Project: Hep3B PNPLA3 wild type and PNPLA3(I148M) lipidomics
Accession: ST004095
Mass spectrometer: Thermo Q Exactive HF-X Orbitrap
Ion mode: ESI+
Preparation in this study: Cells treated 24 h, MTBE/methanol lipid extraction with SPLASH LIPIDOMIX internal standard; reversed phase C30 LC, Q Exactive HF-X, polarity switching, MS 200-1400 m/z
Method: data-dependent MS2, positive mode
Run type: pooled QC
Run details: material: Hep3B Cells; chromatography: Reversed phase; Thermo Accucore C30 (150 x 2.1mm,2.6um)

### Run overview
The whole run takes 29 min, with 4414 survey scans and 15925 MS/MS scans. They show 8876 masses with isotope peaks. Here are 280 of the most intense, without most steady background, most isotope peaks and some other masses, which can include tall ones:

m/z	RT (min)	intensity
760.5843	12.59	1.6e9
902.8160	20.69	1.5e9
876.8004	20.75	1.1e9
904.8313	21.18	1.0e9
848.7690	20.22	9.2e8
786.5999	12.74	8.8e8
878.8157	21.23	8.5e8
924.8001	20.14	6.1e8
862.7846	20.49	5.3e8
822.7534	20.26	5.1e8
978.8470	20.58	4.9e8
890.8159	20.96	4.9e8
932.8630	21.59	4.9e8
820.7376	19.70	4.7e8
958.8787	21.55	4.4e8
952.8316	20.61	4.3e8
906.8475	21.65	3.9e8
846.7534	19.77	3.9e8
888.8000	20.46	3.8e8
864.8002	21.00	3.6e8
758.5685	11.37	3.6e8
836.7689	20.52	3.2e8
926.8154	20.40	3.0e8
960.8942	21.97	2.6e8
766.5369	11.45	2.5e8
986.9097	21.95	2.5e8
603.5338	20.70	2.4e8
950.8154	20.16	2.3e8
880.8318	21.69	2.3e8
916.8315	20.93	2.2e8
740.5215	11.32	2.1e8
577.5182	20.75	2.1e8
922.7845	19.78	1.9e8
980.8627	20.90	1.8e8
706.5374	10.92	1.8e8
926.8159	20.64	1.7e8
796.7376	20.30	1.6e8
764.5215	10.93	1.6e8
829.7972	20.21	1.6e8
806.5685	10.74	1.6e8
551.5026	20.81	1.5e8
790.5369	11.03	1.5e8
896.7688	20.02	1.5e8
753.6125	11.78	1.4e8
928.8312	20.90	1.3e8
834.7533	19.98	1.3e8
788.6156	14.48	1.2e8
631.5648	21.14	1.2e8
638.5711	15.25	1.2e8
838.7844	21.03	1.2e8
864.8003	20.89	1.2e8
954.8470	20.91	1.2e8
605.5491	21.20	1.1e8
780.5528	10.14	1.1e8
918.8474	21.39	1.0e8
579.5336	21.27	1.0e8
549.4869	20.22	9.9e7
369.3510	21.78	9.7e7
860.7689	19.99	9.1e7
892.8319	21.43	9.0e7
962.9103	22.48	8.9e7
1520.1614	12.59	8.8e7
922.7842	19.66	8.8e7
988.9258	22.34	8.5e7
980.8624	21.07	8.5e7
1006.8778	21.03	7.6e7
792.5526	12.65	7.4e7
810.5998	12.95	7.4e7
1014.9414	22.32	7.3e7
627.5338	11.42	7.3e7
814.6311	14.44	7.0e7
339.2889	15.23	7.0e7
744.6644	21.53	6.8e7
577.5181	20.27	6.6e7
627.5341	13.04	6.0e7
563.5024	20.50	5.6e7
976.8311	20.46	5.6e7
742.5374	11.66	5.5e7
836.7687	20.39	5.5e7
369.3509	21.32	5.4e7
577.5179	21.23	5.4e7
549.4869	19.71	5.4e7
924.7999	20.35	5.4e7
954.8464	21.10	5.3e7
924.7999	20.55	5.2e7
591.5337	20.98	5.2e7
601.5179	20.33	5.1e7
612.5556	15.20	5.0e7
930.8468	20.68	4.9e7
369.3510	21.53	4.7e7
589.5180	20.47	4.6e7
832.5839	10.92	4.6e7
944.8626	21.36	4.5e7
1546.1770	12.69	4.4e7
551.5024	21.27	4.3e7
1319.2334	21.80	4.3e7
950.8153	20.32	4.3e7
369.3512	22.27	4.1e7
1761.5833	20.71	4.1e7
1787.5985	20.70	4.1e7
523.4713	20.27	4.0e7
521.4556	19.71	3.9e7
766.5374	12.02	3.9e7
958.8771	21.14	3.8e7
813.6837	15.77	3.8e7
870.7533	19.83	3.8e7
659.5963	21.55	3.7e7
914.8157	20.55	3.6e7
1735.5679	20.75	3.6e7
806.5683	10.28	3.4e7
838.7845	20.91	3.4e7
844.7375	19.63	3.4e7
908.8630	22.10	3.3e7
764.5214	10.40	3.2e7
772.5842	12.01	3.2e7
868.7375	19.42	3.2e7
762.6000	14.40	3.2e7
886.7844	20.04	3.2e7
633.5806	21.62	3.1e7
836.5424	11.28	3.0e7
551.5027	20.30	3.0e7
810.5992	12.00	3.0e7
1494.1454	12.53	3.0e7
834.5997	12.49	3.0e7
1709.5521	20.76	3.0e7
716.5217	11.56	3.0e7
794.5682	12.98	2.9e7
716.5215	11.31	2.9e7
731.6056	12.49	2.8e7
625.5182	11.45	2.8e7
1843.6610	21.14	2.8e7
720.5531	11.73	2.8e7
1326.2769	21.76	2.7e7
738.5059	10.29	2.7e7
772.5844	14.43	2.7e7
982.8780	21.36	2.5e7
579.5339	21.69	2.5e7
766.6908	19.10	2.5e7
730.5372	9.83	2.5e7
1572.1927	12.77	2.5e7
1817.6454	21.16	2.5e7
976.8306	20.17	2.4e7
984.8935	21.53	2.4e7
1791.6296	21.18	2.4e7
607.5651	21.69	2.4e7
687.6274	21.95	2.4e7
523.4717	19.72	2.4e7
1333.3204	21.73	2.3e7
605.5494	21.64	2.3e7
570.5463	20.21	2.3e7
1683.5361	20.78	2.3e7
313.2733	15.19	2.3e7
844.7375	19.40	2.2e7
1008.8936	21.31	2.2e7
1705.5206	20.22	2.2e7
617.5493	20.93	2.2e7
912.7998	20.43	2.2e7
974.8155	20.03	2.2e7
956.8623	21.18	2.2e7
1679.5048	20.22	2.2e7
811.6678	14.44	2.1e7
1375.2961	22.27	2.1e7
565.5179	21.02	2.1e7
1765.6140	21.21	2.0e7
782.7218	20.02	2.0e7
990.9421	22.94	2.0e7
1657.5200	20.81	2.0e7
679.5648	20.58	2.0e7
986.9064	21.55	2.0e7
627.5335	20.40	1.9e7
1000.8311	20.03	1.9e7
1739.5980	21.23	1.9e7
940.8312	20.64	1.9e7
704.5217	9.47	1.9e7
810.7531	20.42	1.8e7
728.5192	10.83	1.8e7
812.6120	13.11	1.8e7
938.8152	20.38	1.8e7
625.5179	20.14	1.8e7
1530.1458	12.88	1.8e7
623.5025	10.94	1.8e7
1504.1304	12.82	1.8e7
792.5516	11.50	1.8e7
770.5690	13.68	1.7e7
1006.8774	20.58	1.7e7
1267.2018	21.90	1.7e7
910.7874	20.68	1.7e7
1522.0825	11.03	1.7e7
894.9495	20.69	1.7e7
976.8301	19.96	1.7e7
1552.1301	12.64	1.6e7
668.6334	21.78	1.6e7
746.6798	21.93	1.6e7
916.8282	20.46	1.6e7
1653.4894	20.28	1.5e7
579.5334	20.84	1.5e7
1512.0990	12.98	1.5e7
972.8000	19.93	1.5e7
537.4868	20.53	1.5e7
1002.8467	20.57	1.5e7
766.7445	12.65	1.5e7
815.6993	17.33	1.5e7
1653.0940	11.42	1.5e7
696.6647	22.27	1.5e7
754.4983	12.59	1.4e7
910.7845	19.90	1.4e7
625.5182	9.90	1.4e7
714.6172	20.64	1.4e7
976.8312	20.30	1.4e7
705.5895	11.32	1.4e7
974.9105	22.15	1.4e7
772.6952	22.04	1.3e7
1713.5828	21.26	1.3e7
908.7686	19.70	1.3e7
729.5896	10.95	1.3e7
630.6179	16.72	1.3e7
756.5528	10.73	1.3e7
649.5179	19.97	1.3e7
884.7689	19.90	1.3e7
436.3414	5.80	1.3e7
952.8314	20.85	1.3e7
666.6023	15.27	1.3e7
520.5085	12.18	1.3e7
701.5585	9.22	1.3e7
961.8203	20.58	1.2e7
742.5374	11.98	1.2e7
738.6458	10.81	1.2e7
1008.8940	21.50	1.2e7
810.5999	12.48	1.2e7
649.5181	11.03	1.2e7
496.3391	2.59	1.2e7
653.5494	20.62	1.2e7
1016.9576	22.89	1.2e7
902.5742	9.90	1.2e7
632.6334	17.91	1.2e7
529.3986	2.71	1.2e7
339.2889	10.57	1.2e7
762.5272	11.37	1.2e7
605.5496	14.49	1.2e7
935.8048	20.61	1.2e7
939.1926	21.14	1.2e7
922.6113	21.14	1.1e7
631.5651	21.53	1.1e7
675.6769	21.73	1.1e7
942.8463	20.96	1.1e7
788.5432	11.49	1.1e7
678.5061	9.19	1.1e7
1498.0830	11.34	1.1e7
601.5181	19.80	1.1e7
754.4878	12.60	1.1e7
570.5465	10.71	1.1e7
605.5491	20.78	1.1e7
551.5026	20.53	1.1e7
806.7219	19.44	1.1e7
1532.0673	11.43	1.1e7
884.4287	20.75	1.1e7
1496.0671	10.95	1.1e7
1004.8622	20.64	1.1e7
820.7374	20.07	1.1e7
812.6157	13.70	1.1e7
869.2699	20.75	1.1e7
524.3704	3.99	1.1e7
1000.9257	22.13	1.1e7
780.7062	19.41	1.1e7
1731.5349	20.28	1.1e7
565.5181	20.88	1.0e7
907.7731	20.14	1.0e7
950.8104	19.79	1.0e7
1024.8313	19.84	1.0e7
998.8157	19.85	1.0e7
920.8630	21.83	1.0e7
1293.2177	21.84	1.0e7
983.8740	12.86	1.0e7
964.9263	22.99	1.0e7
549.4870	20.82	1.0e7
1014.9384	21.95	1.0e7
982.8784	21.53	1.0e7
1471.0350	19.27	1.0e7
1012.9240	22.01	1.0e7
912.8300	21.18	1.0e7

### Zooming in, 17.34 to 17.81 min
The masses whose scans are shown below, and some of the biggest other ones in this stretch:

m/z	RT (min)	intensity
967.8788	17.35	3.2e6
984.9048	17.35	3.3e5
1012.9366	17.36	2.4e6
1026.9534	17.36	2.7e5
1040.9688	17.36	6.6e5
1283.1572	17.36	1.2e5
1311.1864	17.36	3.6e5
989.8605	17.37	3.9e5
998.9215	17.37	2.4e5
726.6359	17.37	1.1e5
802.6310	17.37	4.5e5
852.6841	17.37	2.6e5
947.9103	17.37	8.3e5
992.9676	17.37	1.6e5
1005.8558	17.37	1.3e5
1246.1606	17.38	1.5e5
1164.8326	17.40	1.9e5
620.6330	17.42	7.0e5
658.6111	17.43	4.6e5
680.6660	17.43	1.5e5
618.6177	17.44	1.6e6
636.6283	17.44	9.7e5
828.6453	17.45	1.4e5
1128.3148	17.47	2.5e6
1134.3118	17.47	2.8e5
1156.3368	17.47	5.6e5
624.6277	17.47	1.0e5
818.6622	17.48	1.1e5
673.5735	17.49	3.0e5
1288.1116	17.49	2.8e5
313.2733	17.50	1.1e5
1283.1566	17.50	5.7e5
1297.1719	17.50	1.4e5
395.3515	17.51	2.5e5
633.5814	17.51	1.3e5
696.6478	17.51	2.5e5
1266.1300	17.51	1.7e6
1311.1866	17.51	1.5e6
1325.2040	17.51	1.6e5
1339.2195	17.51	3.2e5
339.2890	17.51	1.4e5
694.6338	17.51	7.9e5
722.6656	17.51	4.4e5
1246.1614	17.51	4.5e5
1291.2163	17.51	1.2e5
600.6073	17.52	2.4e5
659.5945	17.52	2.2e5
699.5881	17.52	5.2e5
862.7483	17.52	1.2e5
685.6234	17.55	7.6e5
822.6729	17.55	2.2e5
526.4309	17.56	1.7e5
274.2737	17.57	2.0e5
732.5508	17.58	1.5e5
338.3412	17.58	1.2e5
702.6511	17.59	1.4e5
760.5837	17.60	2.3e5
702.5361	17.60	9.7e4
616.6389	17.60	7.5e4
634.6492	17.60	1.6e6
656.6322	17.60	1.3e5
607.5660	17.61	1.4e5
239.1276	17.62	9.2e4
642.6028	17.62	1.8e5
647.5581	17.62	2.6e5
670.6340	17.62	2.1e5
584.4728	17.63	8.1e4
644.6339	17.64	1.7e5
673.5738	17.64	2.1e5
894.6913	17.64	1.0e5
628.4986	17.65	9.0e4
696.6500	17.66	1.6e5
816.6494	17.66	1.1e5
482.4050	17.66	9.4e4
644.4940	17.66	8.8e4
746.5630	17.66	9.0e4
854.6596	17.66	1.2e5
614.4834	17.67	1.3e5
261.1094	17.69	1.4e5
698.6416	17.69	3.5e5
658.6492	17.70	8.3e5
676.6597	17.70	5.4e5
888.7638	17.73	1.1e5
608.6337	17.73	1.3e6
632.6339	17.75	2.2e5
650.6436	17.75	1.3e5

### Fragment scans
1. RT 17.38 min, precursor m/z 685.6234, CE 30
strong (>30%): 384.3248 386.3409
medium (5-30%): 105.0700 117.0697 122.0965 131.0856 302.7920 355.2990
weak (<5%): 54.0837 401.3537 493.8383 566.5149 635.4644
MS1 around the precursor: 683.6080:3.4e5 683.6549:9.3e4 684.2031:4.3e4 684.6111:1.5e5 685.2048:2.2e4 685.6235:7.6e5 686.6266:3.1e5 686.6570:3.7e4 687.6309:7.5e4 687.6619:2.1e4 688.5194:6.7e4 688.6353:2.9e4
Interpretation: Tentative composition C44H81N2O3+.

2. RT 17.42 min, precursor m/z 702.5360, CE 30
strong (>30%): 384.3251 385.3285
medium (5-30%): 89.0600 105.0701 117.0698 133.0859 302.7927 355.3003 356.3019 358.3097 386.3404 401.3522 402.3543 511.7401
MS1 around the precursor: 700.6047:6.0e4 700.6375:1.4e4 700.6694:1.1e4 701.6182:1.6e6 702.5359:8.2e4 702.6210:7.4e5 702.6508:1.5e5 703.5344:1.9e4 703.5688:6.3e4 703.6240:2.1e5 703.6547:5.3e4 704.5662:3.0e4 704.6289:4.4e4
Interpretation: Not annotated. The spectrum may be mixed.

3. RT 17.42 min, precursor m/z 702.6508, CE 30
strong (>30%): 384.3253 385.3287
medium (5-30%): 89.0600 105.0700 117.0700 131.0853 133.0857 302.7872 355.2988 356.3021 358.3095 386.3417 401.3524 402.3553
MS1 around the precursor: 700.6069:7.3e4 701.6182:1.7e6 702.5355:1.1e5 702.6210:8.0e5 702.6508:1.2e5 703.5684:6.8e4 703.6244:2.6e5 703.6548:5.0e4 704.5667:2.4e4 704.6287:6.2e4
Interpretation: Unknown. The spectrum may be mixed.

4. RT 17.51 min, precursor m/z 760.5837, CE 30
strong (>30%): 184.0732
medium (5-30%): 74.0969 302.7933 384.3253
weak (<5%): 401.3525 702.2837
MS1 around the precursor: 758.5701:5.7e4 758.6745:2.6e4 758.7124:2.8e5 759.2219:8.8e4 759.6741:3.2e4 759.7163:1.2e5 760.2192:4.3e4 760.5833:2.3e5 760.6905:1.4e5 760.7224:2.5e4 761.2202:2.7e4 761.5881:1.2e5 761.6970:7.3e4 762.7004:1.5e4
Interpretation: Level 3: PC 34:1 | C42H82NO8P | [M+H]+.
Assigned peaks:
  184.0732 C5H15NO4P+
  74.0969 C4H12N+

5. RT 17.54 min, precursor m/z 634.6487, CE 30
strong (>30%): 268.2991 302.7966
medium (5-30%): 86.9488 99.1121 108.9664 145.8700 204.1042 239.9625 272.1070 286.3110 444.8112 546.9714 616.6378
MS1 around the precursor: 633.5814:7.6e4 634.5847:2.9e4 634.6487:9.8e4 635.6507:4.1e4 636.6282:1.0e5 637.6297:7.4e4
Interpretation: Tentative composition C42H84NO2+.

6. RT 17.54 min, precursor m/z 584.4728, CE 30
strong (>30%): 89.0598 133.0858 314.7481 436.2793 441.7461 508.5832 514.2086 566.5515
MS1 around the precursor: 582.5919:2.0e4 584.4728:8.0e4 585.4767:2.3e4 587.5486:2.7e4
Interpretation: Tentative composition C30H66NO9+. Some main peaks are unassigned, so the spectrum may be mixed.

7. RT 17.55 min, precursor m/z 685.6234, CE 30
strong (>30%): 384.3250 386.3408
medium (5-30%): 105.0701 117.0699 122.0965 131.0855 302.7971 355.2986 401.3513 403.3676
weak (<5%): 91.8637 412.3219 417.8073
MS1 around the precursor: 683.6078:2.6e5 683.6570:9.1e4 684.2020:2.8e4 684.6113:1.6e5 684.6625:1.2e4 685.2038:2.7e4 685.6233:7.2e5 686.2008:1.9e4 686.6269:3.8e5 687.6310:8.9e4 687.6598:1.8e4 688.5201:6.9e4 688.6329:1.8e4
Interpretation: Candidate ion formulas, none certain: C42H86O4P+ 0.09.

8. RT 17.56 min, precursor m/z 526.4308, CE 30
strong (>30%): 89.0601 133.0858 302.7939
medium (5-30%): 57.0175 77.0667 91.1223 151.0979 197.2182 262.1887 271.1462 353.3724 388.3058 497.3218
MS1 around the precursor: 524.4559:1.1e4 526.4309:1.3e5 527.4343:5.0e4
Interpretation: Unknown.

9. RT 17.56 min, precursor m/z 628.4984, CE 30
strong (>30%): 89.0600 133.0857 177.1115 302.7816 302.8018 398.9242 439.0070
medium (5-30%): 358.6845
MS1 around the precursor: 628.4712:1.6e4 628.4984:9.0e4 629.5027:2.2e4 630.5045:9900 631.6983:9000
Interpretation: Tentative composition C32H70NO10+. Some main peaks are unassigned, so the spectrum may be mixed.

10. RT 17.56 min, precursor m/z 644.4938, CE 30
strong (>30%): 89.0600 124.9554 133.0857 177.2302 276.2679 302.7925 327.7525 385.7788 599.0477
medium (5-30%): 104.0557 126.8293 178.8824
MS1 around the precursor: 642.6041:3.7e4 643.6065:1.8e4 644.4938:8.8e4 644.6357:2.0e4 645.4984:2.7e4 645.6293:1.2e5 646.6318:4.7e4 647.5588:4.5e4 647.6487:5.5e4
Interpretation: C32H70NO11+; most likely C32H66O11 as [M+NH4]+. No structure assigned. Some main peaks are unassigned, so the spectrum may be mixed.

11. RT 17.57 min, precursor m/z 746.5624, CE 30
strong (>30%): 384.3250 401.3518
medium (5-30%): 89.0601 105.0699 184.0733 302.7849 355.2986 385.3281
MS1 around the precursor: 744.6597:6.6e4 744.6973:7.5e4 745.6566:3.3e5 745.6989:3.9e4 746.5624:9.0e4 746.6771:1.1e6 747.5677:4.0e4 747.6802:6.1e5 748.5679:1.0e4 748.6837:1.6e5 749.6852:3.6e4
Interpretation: Unassigned. The spectrum may be mixed.

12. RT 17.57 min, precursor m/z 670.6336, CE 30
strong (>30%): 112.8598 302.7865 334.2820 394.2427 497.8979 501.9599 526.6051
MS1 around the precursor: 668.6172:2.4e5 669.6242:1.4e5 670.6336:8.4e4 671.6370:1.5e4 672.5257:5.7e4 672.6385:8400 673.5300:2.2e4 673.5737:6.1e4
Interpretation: Reads as inorganic or metal-containing ion. Confidence 0.65.

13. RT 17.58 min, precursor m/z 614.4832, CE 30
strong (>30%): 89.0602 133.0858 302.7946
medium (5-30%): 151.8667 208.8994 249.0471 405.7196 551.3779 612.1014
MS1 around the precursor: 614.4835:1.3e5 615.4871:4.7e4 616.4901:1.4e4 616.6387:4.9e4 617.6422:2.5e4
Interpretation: Tentative composition C31H68NO10+. Some main peaks are unassigned, so the spectrum may be mixed.

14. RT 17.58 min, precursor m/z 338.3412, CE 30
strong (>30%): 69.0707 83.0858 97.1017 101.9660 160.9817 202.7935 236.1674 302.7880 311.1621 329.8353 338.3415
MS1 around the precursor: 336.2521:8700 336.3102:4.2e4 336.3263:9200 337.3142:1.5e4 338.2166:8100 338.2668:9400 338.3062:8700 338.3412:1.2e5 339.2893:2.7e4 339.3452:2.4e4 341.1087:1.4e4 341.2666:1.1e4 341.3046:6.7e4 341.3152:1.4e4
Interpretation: Tentative composition C22H44NO+. The call may need more than this one scan. Some main peaks are unassigned, so the spectrum may be mixed.

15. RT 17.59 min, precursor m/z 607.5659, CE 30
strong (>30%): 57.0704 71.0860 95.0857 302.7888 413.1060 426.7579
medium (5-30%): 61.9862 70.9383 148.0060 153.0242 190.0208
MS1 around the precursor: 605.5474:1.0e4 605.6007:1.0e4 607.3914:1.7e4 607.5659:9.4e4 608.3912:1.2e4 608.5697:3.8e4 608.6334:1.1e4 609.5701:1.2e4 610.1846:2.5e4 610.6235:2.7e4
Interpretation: Unknown.

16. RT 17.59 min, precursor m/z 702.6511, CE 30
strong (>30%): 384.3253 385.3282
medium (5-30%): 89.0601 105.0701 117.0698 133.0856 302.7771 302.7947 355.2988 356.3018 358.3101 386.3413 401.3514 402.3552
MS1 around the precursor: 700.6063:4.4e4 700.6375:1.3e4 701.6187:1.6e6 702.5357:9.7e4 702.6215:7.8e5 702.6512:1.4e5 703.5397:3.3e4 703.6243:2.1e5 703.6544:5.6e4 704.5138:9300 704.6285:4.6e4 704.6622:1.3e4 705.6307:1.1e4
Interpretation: No confident match or formula. The spectrum may be mixed.

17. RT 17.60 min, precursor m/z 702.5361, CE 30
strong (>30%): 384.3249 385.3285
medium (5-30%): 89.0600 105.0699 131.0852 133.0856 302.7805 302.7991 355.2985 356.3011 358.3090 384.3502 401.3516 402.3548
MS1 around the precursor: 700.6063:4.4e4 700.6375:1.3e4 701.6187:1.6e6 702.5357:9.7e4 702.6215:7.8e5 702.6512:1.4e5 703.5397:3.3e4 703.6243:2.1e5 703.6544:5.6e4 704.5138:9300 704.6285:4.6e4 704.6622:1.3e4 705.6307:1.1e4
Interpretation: No annotation. The spectrum may be mixed.

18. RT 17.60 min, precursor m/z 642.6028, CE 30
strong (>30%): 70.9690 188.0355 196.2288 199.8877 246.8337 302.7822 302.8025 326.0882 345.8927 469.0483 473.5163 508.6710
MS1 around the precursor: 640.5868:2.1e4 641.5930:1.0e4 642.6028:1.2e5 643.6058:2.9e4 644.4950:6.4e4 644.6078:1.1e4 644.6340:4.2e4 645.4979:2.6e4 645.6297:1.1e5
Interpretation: Reads as inorganic or metal-containing ion. Confidence 0.65.

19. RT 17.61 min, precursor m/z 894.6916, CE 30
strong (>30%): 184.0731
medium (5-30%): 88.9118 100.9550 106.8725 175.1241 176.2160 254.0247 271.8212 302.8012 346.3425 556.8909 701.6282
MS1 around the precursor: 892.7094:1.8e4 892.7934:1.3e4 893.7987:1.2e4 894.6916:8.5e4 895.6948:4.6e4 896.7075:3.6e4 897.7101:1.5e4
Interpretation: phosphatidylcholine; PC 44:4; C52H96NO8P; [M+H]+.
Assigned peaks:
  184.0731 C5H15NO4P+

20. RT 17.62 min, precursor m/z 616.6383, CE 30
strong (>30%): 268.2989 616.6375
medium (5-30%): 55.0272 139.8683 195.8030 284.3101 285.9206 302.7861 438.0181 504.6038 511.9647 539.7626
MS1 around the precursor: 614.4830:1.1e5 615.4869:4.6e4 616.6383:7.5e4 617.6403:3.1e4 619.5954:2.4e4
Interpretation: Tentative composition C42H82NO+. This ion alone may not settle the call.

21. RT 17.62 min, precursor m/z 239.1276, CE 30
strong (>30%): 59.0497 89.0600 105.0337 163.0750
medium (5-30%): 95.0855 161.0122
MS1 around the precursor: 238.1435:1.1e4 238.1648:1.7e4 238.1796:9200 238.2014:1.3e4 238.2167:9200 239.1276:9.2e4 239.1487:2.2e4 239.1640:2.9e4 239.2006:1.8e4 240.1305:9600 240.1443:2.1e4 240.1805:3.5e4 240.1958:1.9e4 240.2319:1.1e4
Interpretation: C13H19O4+; most likely C13H18O4 as [M+H]+. No structure assigned. Confidence 0.95.
Assigned peaks:
  163.0750 C10H11O2+ loss of C3H8O2
  105.0337 C7H5O+
  95.0855 C7H11+
  89.0600 C4H9O2+
  59.0497 C3H7O+
Candidates for C13H18O4 [M+H]+, with the chance of each:
  2-[2-(2-methoxyethoxy)ethoxy]-1-phenylethanone, COCCOCCOCC(=O)c1ccccc1 0.14
  1-(2-hydroxypropoxy)propan-2-yl benzoate, CC(O)COCC(C)OC(=O)c1ccccc1 0.09
  none of these 0.77

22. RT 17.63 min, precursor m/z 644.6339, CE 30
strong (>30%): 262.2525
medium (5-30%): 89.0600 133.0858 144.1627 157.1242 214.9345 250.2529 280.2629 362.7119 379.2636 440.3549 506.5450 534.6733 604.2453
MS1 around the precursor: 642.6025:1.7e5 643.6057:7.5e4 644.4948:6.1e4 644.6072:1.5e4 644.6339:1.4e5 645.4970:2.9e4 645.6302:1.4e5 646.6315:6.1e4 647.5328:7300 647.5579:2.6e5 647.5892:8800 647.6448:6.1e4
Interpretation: No confident match or formula.

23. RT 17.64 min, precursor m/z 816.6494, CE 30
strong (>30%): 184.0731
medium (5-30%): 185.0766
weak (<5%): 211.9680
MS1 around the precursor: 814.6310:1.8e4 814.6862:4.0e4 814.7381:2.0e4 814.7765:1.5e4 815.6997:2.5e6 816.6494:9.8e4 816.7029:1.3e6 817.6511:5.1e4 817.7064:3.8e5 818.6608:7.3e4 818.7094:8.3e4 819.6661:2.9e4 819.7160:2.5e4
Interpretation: C46H91NO8P+; most likely C46H90NO8P as [M+H]+. No structure assigned. Confidence 1.00. Class: Glycerophospholipids.
Assigned peaks:
  184.0731 C5H15NO4P+

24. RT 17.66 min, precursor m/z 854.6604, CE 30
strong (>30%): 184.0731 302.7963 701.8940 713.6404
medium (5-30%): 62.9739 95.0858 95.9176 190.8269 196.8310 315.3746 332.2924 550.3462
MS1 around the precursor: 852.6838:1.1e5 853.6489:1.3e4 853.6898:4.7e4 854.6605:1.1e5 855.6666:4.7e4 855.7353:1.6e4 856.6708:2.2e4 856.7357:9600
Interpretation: Formula only (level 4): ion C49H93NO8P+; adduct uncertain.
Assigned peaks:
  184.0731 C5H15NO4P+
  95.0858 C7H11+

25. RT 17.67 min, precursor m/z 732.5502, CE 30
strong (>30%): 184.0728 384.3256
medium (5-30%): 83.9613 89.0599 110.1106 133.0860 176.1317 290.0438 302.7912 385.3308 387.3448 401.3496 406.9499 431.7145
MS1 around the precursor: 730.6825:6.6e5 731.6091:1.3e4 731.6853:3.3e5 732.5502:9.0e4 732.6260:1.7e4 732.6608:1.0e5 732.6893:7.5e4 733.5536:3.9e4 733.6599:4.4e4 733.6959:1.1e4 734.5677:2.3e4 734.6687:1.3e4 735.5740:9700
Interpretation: Not annotated. The spectrum may be mixed.

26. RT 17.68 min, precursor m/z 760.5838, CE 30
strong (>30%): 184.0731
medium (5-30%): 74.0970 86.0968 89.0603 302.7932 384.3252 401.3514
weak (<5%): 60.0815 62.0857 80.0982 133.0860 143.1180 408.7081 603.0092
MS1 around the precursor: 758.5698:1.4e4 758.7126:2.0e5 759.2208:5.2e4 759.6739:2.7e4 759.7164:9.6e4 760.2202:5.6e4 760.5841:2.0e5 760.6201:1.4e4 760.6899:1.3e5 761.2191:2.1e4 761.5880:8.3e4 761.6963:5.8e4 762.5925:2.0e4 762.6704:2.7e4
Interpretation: C42H83NO8P+; most likely C42H82NO8P as [M+H]+. No structure assigned. Confidence 0.75. Class: Glycerophospholipids. The spectrum may be mixed.
Assigned peaks:
  184.0731 C5H15NO4P+
  86.0968 C5H12N+
  74.0970 C4H12N+
  60.0815 C3H10N+

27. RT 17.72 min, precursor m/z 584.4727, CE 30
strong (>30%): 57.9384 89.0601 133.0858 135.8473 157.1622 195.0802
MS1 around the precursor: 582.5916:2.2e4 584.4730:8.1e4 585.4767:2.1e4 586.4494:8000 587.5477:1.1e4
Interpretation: Tentative composition C30H66NO9+. Confidence 0.69.
Assigned peaks:
  133.0858 C6H13O3+
  89.0601 C4H9O2+
Candidates for C30H62O9 [M+NH4]+, with the chance of each:
  CCCCCCCCCCCCCCOCCOCCOCCOCCOCCOCCOCCOCCO 0.39
  CCCCCCCCOCCOCCOCCOCCOCCOCCOCCOCCOCCCCCC 0.04
  none of these 0.57

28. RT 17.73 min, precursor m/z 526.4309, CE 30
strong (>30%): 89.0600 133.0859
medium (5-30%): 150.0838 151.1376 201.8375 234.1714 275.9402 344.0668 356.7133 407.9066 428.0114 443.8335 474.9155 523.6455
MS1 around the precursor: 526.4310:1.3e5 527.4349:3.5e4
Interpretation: Unknown.

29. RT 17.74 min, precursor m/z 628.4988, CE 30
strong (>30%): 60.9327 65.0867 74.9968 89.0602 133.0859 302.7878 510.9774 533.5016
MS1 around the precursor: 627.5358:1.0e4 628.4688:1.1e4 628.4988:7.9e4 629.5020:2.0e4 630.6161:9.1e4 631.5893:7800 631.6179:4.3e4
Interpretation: Tentative composition C32H70NO10+.

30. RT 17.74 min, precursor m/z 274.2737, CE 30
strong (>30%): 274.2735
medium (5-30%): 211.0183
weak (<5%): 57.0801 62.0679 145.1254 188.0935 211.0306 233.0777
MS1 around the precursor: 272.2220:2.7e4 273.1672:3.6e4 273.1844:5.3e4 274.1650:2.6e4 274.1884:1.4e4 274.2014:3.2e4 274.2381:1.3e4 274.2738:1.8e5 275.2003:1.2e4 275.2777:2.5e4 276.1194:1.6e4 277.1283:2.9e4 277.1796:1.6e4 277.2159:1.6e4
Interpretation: Tentative composition C16H36NO2+.

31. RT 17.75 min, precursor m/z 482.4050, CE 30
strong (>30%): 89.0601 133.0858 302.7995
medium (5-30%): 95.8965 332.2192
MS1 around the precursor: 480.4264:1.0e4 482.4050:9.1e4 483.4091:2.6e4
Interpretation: No confident match or formula.

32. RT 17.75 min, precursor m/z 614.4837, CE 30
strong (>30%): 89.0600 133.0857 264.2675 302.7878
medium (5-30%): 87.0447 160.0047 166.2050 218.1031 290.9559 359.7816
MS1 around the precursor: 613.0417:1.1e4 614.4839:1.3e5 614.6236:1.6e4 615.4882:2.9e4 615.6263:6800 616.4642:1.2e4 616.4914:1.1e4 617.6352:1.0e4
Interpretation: No annotation.

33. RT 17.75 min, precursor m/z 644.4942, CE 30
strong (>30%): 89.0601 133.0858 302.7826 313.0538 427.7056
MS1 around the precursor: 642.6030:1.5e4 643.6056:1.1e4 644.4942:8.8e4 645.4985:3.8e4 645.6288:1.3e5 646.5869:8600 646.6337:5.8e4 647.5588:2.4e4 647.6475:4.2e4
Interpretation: Tentatively CCCCCCCCCCCCOCCOCCOCCOCCOCCOCCOCCOCCOCCOCCO or a related isomer (C32H66O11, [M+NH4]+). Confidence 0.52. Class: Organooxygen compounds.
Assigned peaks:
  133.0858 C6H13O3+
  89.0601 C4H9O2+

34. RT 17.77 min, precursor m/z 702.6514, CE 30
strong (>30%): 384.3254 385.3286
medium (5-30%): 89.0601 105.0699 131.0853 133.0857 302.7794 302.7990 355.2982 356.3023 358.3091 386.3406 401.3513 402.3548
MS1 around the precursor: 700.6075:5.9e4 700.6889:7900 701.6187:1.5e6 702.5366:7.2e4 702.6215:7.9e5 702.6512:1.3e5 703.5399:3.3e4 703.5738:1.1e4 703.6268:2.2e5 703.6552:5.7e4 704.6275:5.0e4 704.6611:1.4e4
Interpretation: Not annotated. The spectrum may be mixed.

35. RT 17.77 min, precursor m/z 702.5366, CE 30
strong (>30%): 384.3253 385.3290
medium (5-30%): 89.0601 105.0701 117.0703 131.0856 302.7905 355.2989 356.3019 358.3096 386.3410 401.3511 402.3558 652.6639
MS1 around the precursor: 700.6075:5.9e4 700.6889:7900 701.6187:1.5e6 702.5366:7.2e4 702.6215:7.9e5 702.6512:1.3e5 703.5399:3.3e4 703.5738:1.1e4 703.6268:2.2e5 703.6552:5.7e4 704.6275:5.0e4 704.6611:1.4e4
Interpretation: No annotation. The spectrum may be mixed.

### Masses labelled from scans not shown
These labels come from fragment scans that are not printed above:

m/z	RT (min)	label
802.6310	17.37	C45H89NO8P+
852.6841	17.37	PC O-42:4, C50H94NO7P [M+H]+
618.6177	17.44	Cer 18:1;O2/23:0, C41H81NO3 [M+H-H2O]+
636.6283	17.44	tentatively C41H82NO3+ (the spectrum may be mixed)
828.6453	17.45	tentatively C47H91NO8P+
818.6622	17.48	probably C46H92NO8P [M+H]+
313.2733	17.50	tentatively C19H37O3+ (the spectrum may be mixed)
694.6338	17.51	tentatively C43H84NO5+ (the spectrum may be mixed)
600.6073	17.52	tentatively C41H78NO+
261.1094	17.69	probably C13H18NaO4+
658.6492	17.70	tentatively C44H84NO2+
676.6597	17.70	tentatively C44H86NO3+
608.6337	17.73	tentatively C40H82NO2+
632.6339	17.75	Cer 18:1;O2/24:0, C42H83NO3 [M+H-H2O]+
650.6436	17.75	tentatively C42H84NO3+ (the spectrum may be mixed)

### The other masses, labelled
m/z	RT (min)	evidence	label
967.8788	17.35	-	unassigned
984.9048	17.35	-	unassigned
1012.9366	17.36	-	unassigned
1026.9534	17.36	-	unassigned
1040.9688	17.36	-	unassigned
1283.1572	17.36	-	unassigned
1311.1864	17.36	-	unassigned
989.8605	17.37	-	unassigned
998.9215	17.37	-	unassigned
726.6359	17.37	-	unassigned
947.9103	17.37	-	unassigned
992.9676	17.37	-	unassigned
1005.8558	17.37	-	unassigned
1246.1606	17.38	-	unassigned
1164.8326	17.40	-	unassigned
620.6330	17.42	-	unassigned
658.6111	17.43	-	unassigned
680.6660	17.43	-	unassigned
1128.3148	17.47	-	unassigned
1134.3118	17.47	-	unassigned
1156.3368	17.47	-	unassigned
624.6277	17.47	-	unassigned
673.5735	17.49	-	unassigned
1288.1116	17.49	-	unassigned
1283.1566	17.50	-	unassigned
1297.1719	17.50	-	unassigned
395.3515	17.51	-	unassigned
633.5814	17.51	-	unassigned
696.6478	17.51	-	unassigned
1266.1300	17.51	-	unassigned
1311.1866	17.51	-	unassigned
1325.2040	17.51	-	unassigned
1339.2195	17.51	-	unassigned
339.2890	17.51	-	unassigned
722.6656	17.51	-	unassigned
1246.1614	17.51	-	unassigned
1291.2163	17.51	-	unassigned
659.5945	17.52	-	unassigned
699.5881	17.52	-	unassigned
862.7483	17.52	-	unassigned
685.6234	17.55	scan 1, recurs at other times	tentatively C44H81N2O3+ (perhaps background, or a peak's tail)
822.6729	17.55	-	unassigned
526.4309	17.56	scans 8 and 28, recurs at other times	unassigned (perhaps background, or a peak's tail)
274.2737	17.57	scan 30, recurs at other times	tentatively C16H36NO2+ (perhaps background, or a peak's tail)
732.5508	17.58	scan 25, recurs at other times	unassigned (perhaps background, or a peak's tail)
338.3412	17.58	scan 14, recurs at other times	tentatively C22H44NO+ (the spectrum may be mixed) (perhaps background, or a peak's tail)
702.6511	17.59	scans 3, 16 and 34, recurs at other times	unassigned (perhaps background, or a peak's tail)
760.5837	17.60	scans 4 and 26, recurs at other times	PC 34:1, C42H82NO8P [M+H]+ (perhaps background, or a peak's tail)
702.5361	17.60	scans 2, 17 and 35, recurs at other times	unassigned (perhaps background, or a peak's tail)
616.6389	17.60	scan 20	tentatively C42H82NO+
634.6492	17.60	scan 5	tentatively C42H84NO2+
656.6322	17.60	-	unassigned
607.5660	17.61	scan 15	unassigned
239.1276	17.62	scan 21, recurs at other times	probably C13H18O4 [M+H]+ (perhaps background, or a peak's tail)
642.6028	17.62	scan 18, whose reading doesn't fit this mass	unassigned
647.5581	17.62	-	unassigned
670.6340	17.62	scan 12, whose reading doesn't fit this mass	unassigned
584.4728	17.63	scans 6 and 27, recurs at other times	tentatively C30H66NO9+ (the spectrum may be mixed) (perhaps background, or a peak's tail)
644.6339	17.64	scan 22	unassigned
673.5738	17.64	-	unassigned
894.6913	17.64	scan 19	PC 44:4, C52H96NO8P [M+H]+
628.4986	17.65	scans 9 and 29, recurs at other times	tentatively C32H70NO10+ (the spectrum may be mixed) (perhaps background, or a peak's tail)
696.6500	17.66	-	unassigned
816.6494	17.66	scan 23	probably C46H90NO8P [M+H]+
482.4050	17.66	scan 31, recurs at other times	unassigned (perhaps background, or a peak's tail)
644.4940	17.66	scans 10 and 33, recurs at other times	tentatively CCCCCCCCCCCCOCCOCCOCCOCCOCCOCCOCCOCCOCCOCCO or an isomer, C32H66O11 [M+NH4]+, usually a lab contaminant (perhaps background, or a peak's tail)
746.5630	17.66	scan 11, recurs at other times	unassigned (perhaps background, or a peak's tail)
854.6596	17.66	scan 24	C49H93NO8P+
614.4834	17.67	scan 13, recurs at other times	tentatively C31H68NO10+ (the spectrum may be mixed) (perhaps background, or a peak's tail)
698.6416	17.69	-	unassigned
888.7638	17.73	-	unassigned